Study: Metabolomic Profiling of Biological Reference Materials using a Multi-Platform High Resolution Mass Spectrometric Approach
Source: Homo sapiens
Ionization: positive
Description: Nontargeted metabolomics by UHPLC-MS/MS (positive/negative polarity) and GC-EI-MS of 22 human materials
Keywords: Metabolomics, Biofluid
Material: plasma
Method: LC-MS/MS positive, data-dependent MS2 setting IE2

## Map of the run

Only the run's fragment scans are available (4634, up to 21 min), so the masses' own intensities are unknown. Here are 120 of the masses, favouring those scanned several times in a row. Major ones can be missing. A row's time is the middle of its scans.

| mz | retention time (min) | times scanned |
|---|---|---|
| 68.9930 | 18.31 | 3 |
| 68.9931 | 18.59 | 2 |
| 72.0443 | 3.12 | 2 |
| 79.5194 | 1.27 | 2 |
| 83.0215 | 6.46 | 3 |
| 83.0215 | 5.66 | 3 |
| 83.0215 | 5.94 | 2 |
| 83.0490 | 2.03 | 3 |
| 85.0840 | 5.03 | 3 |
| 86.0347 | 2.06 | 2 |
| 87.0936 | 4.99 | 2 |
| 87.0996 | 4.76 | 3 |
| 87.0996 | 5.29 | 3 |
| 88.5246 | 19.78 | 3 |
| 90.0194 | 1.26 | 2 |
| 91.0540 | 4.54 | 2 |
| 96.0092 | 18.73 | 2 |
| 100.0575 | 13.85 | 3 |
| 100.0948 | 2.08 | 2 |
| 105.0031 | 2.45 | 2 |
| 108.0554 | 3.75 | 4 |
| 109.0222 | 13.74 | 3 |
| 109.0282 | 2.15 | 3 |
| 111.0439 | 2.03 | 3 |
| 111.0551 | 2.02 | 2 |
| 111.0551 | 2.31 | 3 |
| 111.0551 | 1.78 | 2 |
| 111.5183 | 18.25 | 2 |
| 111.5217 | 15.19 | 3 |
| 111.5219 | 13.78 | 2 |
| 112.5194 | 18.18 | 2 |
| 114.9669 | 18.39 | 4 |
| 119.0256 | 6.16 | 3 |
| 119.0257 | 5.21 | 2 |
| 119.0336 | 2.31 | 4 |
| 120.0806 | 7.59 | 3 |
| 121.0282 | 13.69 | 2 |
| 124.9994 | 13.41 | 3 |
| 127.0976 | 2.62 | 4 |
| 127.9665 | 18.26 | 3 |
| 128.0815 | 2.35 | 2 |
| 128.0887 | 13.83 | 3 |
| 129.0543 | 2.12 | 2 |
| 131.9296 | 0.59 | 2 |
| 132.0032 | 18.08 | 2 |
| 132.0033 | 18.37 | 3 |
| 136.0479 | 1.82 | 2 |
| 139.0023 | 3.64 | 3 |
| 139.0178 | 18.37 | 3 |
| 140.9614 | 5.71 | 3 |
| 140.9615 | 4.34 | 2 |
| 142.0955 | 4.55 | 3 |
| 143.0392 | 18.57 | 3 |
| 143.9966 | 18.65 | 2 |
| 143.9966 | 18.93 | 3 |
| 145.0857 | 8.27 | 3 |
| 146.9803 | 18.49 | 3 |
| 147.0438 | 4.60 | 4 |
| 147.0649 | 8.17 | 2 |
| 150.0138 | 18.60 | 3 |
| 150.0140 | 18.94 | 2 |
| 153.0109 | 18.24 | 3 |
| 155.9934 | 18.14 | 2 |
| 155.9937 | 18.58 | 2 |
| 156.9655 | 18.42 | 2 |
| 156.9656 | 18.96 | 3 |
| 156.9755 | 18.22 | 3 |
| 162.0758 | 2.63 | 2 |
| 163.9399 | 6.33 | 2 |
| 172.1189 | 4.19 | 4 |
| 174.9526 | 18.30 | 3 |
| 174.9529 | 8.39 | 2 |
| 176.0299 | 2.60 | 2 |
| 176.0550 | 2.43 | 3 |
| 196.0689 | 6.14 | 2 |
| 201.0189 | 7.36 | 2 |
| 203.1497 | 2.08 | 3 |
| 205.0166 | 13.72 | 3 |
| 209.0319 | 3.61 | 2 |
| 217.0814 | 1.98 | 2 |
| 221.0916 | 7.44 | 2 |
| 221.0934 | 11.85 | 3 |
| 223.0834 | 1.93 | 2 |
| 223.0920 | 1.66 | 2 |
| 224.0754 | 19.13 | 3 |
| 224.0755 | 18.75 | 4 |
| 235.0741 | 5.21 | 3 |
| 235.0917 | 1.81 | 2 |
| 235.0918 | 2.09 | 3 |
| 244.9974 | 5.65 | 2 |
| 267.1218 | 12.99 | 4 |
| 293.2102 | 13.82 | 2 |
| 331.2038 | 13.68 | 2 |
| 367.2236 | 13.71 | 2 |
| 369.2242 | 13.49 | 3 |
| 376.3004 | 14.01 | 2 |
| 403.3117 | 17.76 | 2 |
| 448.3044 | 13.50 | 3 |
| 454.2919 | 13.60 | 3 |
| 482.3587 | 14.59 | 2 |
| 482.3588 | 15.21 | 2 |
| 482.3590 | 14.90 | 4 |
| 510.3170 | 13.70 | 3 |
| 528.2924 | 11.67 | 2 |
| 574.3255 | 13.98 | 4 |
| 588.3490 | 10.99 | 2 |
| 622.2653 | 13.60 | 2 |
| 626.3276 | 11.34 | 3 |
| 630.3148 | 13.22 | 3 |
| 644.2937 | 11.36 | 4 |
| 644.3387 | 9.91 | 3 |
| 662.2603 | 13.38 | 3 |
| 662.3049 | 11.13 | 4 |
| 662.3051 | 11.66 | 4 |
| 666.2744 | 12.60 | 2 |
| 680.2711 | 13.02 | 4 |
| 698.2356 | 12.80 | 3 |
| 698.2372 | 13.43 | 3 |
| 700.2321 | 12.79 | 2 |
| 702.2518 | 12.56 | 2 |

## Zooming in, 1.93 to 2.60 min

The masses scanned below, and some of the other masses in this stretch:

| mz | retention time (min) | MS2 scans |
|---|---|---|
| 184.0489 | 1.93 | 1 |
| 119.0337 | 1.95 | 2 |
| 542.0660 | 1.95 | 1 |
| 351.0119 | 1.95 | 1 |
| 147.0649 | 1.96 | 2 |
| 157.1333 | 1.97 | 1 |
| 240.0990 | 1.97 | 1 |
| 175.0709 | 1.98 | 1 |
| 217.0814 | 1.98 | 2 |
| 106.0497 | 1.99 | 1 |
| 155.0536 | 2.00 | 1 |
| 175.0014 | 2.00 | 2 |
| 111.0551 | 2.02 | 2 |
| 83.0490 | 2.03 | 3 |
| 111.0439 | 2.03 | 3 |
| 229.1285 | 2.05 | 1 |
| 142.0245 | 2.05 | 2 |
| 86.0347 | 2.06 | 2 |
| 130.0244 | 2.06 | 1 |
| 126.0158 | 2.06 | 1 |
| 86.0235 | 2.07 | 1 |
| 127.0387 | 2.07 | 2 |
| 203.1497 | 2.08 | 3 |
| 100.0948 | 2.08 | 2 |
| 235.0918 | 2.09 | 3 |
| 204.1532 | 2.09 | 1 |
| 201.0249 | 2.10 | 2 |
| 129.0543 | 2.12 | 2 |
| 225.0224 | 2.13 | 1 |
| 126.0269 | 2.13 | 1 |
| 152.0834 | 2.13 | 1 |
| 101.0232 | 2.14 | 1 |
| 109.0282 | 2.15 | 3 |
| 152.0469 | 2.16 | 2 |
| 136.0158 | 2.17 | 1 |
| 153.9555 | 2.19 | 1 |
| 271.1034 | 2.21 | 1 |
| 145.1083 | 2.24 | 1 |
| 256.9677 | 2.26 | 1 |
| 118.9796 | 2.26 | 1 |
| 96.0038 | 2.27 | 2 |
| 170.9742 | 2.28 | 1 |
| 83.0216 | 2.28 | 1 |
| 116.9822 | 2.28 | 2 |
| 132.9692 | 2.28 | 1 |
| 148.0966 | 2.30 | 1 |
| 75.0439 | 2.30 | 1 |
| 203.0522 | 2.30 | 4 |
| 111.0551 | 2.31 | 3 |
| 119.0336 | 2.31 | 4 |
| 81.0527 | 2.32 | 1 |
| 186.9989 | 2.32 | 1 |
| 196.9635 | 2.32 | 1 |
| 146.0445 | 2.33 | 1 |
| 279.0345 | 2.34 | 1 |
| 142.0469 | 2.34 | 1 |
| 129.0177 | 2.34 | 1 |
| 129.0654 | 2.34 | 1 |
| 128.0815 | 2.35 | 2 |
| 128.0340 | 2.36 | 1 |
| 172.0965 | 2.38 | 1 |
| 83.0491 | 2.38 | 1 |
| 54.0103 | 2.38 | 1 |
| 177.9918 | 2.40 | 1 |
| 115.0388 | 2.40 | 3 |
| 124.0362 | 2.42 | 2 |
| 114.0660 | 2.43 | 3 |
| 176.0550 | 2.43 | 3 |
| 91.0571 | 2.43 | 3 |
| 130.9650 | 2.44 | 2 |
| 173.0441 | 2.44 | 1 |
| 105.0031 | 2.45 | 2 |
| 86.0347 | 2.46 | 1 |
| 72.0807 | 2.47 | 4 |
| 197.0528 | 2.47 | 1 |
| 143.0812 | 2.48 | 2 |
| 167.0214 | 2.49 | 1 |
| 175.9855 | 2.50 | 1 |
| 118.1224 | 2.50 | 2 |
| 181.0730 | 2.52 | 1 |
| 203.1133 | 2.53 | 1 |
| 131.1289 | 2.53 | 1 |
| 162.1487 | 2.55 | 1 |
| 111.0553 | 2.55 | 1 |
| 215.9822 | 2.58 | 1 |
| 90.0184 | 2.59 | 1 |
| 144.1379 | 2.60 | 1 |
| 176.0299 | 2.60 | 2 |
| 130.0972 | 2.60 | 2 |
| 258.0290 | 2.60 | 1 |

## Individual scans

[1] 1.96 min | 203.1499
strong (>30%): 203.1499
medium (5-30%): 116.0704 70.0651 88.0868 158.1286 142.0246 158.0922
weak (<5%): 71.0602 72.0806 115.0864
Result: [M+H]+ of C8H18N4O2; best candidate, uncertain: Symmetric dimethylarginine, CN=C(NC)NCCCC(N)C(=O)O. Estimated probability 0.52.
Peak assignments: 70.0651 C4H8N+ (C4H11N3O2 lost); 71.0602 C3H7N2+ (C5H12N2O2 lost); 72.0806 C4H10N+ (C4H9N3O2 lost); 88.0868 C3H10N3+ (C5H9NO2 lost); 115.0864 C5H11N2O+ (C3H8N2O lost); 116.0704 C5H10NO2+ (C3H9N3 lost); 158.0922 C6H12N3O2+ (C2H7N lost); 158.1286 C7H16N3O+ (CH3NO lost); 203.1499 C8H19N4O2+ precursor
Chance of each structure for C8H18N4O2 [M+H]+: Symmetric dimethylarginine, CN=C(NC)NCCCC(N)C(=O)O, p=0.52; N,N-dimethylarginine, [H]N=C(NCCCC(N)C(=O)O)N(C)C, p=0.12; none of these, p=0.36

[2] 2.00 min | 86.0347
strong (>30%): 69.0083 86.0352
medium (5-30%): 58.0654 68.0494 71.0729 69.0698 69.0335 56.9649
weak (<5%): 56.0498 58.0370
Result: Ion C2H4N3O+, likely [M+H]+ of C2H3N3O; structure open. Estimated probability 0.95.
Peak assignments: 69.0083 C2HN2O+ (NH3 lost); 86.0352 C2H4N3O+ precursor
Chance of each structure for C2H3N3O [M+H]+: N=c1cn[nH]o1, p=0.17; cyanourea, N#CNC(N)=O, p=0.03; none of these, p=0.80

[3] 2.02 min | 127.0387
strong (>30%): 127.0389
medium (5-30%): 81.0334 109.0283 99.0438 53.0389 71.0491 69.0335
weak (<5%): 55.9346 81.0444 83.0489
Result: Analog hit: Monomethyl glutaric acid | COC(=O)CCCC(=O)O | [M+H-H2O]+ | delta -2.0157 | -H2. 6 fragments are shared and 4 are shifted. That gives C6H7O3+. The formula is firmer than the structure.
Peak assignments: 53.0389 C4H5+ (C2H2O3 lost); 69.0335 C4H5O+ (C2H2O2 lost); 71.0491 C4H7O+ (C2O2 lost); 81.0334 C5H5O+ (CH2O2 lost); 83.0489 C5H7O+ (CO2 lost); 99.0438 C5H7O2+ (CO lost); 109.0283 C6H5O2+ (H2O lost); 127.0389 C6H7O3+ precursor

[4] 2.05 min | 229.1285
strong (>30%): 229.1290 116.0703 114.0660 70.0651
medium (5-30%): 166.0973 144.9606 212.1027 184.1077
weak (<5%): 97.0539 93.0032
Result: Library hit: N(delta)-(5-Methyl-4-oxo-2-imidazolin-2-yl)ornithine; C9H16N4O3; [M+H]+; CC1N=C(NCCCC(N)C(=O)O)NC1=O. The isomer Cc1[nH]c(NCCCC(N)C(=O)O)nc1O fits about as well.
Peak assignments: 70.0651 C4H8N+ (C5H9N3O3 lost); 114.0660 C4H8N3O+ (C5H9NO2 lost); 116.0703 C5H10NO2+ (C4H7N3O lost); 166.0973 C8H12N3O+ (CH5NO2 lost); 184.1077 C8H14N3O2+ (CH3NO lost); 212.1027 C9H14N3O3+ (NH3 lost); 229.1290 C9H17N4O3+ precursor

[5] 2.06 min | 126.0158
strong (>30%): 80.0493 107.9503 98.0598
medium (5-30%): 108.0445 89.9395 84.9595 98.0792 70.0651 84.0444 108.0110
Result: Tentative composition C3H5NNaO3+. This ion alone may not settle the call.

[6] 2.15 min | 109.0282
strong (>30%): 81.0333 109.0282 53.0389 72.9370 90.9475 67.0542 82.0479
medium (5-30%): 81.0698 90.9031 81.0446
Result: Composition C6H5O2+; not identified further.

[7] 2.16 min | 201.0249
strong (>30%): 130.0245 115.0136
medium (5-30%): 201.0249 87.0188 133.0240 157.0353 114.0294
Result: Ion C5H5N4O5+, likely [M+H]+ of C5H4N4O5; structure open. Estimated probability 0.87.
Peak assignments: 87.0188 C2H3N2O2+ (C3H2N2O3 lost); 114.0294 C3H4N3O2+ (C2HNO3 lost); 115.0136 C3H3N2O3+ (C2H2N2O2 lost); 130.0245 C3H4N3O3+ (C2HNO2 lost); 133.0240 C3H5N2O4+ (C2N2O lost); 157.0353 C4H5N4O3+ (CO2 lost); 201.0249 C5H5N4O5+ precursor

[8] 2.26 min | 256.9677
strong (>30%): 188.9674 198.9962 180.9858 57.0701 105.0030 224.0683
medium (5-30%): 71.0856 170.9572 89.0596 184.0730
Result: No confident match or formula.

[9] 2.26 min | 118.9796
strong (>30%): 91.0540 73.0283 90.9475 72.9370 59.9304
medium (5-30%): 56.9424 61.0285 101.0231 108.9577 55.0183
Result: Mass differences fit C2H4 to 90.9475, C2H6O to 72.9370. By mass alone: 55.0183 C3H3O+.

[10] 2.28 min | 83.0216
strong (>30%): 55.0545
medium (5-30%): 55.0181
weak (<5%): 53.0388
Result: Tentative composition CH4N2NaO+.

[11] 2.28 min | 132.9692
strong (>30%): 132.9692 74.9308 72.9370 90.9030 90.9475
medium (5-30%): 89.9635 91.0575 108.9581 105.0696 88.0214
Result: Likely inorganic or metal-containing ion. Estimated probability 0.80.

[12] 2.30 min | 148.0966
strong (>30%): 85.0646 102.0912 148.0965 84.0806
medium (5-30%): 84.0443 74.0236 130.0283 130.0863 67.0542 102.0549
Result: Composition C6H14NO3+; not identified further. Estimated probability 1.00.
Peak assignments: 67.0542 C5H7+; 74.0236 C2H4NO2+ (C4H10O lost); 84.0443 C4H6NO+; 84.0806 C5H10N+ (CH2O2 + H2O lost); 85.0646 C5H9O+ (CH5NO2 lost); 102.0549 C4H8NO2+ (C2H6O lost); 102.0912 C5H12NO+ (CH2O2 lost); 130.0863 C6H12NO2+ (H2O lost); 148.0965 C6H14NO3+ precursor

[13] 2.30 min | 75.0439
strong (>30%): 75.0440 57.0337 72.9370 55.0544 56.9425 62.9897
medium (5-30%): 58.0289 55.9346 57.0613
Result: Ion C3H7O2+, likely [M+H]+ of C3H6O2; structure open.

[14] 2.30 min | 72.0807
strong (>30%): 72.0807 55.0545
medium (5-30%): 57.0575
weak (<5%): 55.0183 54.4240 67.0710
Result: Ion C4H10N+, likely [M+H]+ of C4H9N; structure open. Estimated probability 0.90.
Peak assignments: 55.0545 C4H7+ (NH3 lost); 72.0807 C4H10N+ precursor
Chance of each structure for C4H9N [M+H]+: Pyrrolidine, C1CCNC1, p=0.19; butan-2-imine, CCC(C)=N, p=0.04; none of these, p=0.77

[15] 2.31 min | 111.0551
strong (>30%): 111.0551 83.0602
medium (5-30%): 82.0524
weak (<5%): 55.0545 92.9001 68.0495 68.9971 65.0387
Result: [M+H]+ of C5H6N2O, probably Imidazole-4-acetaldehyde, O=CCc1c[nH]cn1. Estimated probability 0.73. Class: Azoles.
Peak assignments: 55.0545 C4H7+ (CN2O lost); 68.0495 C4H6N+ (HNCO lost); 83.0602 C4H7N2+ (CO lost); 111.0551 C5H7N2O+ precursor
Chance of each structure for C5H6N2O [M+H]+: Imidazole-4-acetaldehyde, O=CCc1c[nH]cn1, p=0.73; none of these, p=0.27

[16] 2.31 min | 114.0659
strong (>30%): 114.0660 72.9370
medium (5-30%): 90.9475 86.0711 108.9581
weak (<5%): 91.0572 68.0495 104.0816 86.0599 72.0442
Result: Composition C4H8N3O+; not identified further. This scan alone may not settle the call.

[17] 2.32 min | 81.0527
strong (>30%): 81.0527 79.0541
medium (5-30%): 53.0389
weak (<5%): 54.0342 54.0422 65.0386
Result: Unknown.

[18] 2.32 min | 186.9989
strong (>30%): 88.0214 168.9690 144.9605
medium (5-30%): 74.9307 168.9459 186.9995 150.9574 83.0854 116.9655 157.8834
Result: Likely inorganic or metal-containing ion. Estimated probability 0.65.

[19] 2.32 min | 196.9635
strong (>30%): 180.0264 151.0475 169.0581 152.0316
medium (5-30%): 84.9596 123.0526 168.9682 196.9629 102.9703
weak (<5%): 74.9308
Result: Likely inorganic or metal-containing ion. This scan alone may not settle the call. Estimated probability 0.78.

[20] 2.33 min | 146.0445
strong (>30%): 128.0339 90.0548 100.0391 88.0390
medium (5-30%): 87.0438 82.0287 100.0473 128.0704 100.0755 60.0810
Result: Ion C5H8NO4+, likely [M+H]+ of C5H7NO4; structure open. Estimated probability 0.83.
Peak assignments: 82.0287 C4H4NO+ (CH2O2 + H2O lost); 87.0438 C4H7O2+ (CHNO2 lost); 88.0390 C3H6NO2+ (C2H2O2 lost); 90.0548 C3H8NO2+ (C2O2 lost); 100.0391 C4H6NO2+ (CH2O2 lost); 128.0339 C5H6NO3+ (H2O lost)

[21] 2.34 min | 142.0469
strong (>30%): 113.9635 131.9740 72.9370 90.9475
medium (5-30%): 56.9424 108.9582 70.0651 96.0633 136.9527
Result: Likely inorganic or metal-containing ion. Estimated probability 0.80.

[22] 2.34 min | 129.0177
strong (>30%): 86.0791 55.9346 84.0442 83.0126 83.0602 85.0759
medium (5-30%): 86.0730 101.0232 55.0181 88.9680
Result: Composition C5H5O4+; not identified further. This scan alone may not settle the call. Some main peaks are unassigned, so the spectrum may be mixed.

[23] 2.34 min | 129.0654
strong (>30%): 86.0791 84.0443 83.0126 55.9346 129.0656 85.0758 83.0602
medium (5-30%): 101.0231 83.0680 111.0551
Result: Ion C5H9N2O2+, likely [M+H]+ of C5H8N2O2; structure open. Estimated probability 0.77.
Peak assignments: 83.0126 C4H3O2+ (CH6N2 lost); 83.0602 C4H7N2+ (CH2O2 lost); 84.0443 C4H6NO+ (CH3NO lost); 85.0758 C4H9N2+ (CO2 lost); 111.0551 C5H7N2O+ (H2O lost); 129.0656 C5H9N2O2+ precursor

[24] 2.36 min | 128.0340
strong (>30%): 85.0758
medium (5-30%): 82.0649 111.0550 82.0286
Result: Comes out with scan 20, and together they fit one molecule, C5H7NO4, as [M+H]+ there and [M+H-H2O]+ here. The ion is then C5H6NO3+.

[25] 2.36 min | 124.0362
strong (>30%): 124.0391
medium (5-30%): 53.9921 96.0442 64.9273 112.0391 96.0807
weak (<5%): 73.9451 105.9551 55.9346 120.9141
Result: Ion C6H6NO2+, likely [M+H]+ of C6H5NO2; structure open.

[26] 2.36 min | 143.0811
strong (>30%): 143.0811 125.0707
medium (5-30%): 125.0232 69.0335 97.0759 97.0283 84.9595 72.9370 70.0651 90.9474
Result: Ion C6H11N2O2+, likely [M+H]+ of C6H10N2O2; structure open. Estimated probability 0.84.
Peak assignments: 69.0335 C4H5O+ (C2H6N2O lost); 70.0651 C4H8N+ (C2H3NO2 lost); 97.0283 C5H5O2+ (CH6N2 lost); 97.0759 C5H9N2+ (CH2O2 lost); 125.0707 C6H9N2O+ (H2O lost); 143.0811 C6H11N2O2+ precursor

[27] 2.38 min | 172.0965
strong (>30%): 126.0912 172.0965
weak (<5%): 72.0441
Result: Ion C8H14NO3+, likely [M+H]+ of C8H13NO3; structure open. Estimated probability 0.93.
Peak assignments: 72.0441 C3H6NO+ (C5H8O2 lost); 126.0912 C7H12NO+ (CH2O2 lost); 172.0965 C8H14NO3+ precursor

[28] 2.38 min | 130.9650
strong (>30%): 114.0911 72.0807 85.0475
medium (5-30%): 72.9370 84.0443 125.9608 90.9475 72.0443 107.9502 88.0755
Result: No annotation.

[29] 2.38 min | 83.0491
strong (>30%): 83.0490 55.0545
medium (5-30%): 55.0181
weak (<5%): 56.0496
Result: Composition C5H7O+; not identified further. Estimated probability 1.00.
Peak assignments: 55.0181 C3H3O+ (C2H4 lost); 55.0545 C4H7+ (CO lost); 83.0490 C5H7O+ precursor

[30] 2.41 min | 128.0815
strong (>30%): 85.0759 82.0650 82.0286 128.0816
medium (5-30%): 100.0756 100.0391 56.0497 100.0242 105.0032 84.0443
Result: Appears at about the same time as scan 15, and together they fit one molecule, C5H6N2O, as [M+H]+ there and [M+NH4]+ here. So this ion is probably C5H10N3O+.
Peak assignments: 56.0497 C3H6N+ (C2H4N2O lost); 82.0286 C4H4NO+ (CH6N2 lost); 84.0443 C4H6NO+ (CH4N2 lost); 85.0759 C4H9N2+ (HNCO lost); 128.0816 C5H10N3O+ precursor

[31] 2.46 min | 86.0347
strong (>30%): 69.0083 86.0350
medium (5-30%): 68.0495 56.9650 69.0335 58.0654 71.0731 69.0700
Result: Ion C2H4N3O+, likely [M+H]+ of C2H3N3O; structure open. Estimated probability 0.95.
Peak assignments: 69.0083 C2HN2O+ (NH3 lost); 86.0350 C2H4N3O+ precursor
Chance of each structure for C2H3N3O [M+H]+: N=c1cn[nH]o1, p=0.17; cyanourea, N#CNC(N)=O, p=0.03; none of these, p=0.80

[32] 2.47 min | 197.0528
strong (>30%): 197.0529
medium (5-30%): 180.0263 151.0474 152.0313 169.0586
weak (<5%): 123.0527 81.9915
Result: Ion C6H10N2NaO4+, likely [M+Na]+ of C6H10N2O4; structure open. Estimated probability 0.99. Class: Carboxylic acids and derivatives.
Peak assignments: 81.9915 C3NO2+; 123.0527 C4H8N2NaO+ (C2H2O3 lost); 151.0474 C5H8N2NaO2+ (CH2O2 lost); 152.0313 C5H7NNaO3+ (CH3NO lost); 169.0586 C5H10N2NaO3+ (CO lost); 180.0263 C6H7NNaO4+ (NH3 lost); 197.0529 C6H10N2NaO4+ precursor
Chance of each structure for C6H10N2O4 [M+Na]+: 5-amino-2-formamido-5-oxopentanoic acid, NC(=O)CCC(NC=O)C(=O)O (in silico), p=0.20; 4,4-diformamidobutanoic acid, O=CNC(CCC(=O)O)NC=O, p=0.04; none of these, p=0.76

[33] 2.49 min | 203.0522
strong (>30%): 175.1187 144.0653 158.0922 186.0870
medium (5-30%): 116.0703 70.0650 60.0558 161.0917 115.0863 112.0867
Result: Unknown.

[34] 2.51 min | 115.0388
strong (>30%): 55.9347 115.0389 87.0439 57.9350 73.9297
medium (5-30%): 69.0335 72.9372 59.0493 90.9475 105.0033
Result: Ion C5H7O3+, likely [M+H]+ of C5H6O3; structure open. Some main peaks are unassigned, so the spectrum may be mixed.

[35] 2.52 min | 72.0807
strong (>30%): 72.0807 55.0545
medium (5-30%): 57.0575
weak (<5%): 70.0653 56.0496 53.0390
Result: Ion C4H10N+, likely [M+H]+ of C4H9N; structure open. Estimated probability 0.91.
Peak assignments: 55.0545 C4H7+ (NH3 lost); 56.0496 C3H6N+ (CH4 lost); 72.0807 C4H10N+ precursor
Chance of each structure: Pyrrolidine, C1CCNC1 as [M+H]+, p=0.19; 1-amino-2-methylpropan-2-ol, CC(C)(O)CN as [M+H-H2O]+, p=0.05; none of these, p=0.76

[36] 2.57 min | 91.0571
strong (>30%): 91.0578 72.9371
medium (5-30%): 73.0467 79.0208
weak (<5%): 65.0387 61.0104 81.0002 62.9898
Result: Mass differences fit H2O to 73.0467.

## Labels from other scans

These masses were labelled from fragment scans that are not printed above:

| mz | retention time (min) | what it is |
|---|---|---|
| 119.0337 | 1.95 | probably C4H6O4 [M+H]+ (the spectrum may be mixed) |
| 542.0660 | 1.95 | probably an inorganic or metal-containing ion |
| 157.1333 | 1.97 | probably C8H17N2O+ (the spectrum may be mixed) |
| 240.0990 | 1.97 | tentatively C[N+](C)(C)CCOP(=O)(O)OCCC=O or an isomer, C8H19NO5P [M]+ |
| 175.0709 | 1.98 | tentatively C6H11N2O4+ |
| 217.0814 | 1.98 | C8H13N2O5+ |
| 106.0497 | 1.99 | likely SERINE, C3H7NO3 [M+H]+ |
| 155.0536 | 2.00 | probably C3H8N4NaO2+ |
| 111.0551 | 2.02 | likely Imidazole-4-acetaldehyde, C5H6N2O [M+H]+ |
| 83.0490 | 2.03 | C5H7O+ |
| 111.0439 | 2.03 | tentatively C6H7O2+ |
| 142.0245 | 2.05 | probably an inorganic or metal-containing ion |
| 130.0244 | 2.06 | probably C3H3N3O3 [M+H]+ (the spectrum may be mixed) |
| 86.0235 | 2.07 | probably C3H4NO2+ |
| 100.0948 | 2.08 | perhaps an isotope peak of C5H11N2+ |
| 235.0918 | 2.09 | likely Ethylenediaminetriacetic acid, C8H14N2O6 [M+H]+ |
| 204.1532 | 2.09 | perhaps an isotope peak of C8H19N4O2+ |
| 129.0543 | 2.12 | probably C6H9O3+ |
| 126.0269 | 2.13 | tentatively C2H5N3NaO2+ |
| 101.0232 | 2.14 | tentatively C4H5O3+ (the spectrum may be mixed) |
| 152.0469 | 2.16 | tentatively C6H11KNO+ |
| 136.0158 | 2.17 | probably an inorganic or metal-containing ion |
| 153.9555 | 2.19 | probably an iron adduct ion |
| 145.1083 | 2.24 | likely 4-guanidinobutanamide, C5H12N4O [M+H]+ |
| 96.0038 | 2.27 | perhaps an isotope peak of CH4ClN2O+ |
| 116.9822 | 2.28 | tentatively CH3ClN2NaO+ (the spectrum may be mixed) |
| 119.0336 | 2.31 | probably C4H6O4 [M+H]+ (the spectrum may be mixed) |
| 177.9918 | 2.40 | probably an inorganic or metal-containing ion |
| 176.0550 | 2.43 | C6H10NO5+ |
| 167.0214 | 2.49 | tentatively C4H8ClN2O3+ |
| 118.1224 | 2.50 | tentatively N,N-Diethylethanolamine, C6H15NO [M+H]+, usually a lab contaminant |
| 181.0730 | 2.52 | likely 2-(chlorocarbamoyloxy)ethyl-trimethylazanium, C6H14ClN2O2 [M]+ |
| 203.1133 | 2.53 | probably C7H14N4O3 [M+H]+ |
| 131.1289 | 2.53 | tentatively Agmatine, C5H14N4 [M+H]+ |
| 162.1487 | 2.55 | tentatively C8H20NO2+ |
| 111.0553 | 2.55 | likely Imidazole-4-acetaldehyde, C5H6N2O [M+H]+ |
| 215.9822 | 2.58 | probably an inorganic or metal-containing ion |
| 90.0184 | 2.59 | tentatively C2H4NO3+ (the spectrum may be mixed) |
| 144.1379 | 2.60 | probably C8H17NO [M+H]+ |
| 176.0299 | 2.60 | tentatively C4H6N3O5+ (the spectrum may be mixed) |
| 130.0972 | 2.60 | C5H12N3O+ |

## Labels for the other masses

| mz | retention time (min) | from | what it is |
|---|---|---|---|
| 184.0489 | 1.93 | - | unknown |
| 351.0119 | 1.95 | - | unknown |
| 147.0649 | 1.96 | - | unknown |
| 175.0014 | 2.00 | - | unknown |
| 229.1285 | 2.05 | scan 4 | putatively N(delta)-(5-Methyl-4-oxo-2-imidazolin-2-yl)ornithine or an isomer, C9H16N4O3 [M+H]+ |
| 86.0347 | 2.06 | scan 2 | probably C2H3N3O [M+H]+ |
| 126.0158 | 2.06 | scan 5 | tentatively C3H5NNaO3+ |
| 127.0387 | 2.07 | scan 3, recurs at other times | C6H7O3+ (perhaps background, or a peak's tail) |
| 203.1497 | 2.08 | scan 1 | tentatively Symmetric dimethylarginine, C8H18N4O2 [M+H]+ |
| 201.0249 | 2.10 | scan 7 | probably C5H4N4O5 [M+H]+ |
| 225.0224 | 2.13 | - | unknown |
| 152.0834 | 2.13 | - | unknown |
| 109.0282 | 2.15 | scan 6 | probably C6H5O2+ |
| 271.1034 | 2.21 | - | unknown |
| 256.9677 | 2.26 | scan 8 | unknown |
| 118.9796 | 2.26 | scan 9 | unknown |
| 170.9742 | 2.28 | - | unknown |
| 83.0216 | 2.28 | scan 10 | tentatively CH4N2NaO+ |
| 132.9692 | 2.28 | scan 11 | probably an inorganic or metal-containing ion |
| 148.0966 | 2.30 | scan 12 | C6H14NO3+ |
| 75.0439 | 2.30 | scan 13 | probably C3H6O2 [M+H]+ |
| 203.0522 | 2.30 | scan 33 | unknown |
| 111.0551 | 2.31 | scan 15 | likely Imidazole-4-acetaldehyde, C5H6N2O [M+H]+ |
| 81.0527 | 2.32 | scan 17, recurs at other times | unknown (perhaps background, or a peak's tail) |
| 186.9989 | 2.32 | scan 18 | probably an inorganic or metal-containing ion |
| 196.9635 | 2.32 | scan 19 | probably an inorganic or metal-containing ion |
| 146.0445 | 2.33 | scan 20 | probably C5H7NO4 [M+H]+ |
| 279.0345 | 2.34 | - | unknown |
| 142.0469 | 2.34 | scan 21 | probably an inorganic or metal-containing ion |
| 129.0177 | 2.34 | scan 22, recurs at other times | probably C5H5O4+ (the spectrum may be mixed) (perhaps background, or a peak's tail) |
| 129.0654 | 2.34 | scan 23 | probably C5H8N2O2 [M+H]+ |
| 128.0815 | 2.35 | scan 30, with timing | probably [M+NH4]+ of the molecule that gives 111.0551 (likely Imidazole-4-acetaldehyde) |
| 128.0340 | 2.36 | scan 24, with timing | probably [M+H-H2O]+ of the molecule that gives 146.0445 (C5H7NO4) |
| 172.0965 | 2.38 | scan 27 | probably C8H13NO3 [M+H]+ |
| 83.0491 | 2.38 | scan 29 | C5H7O+ |
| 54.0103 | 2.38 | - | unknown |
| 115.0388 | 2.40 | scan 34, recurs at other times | probably C5H6O3 [M+H]+ (the spectrum may be mixed) (perhaps background, or a peak's tail) |
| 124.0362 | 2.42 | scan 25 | probably C6H5NO2 [M+H]+ |
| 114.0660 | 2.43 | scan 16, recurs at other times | probably C4H8N3O+ (perhaps background, or a peak's tail) |
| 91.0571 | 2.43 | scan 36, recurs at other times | unknown (perhaps background, or a peak's tail) |
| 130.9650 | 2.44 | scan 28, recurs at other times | unknown (perhaps background, or a peak's tail) |
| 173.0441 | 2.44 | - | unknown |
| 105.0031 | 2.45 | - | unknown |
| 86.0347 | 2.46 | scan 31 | probably C2H3N3O [M+H]+ |
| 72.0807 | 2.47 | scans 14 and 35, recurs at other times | probably C4H9N [M+H]+ (perhaps background, or a peak's tail) |
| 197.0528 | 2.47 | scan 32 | probably C6H10N2O4 [M+Na]+ |
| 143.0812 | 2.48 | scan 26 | probably C6H10N2O2 [M+H]+ |
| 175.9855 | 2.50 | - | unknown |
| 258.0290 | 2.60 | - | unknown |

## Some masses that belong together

- At 2.31 min, 2 masses probably come from one molecule, likely Imidazole-4-acetaldehyde (C5H6N2O): 111.0551 [M+H]+ and 128.0815 [M+NH4]+.
- At 2.33 min, 2 masses probably come from one molecule, C5H7NO4: 146.0445 [M+H]+ and 128.0340 [M+H-H2O]+.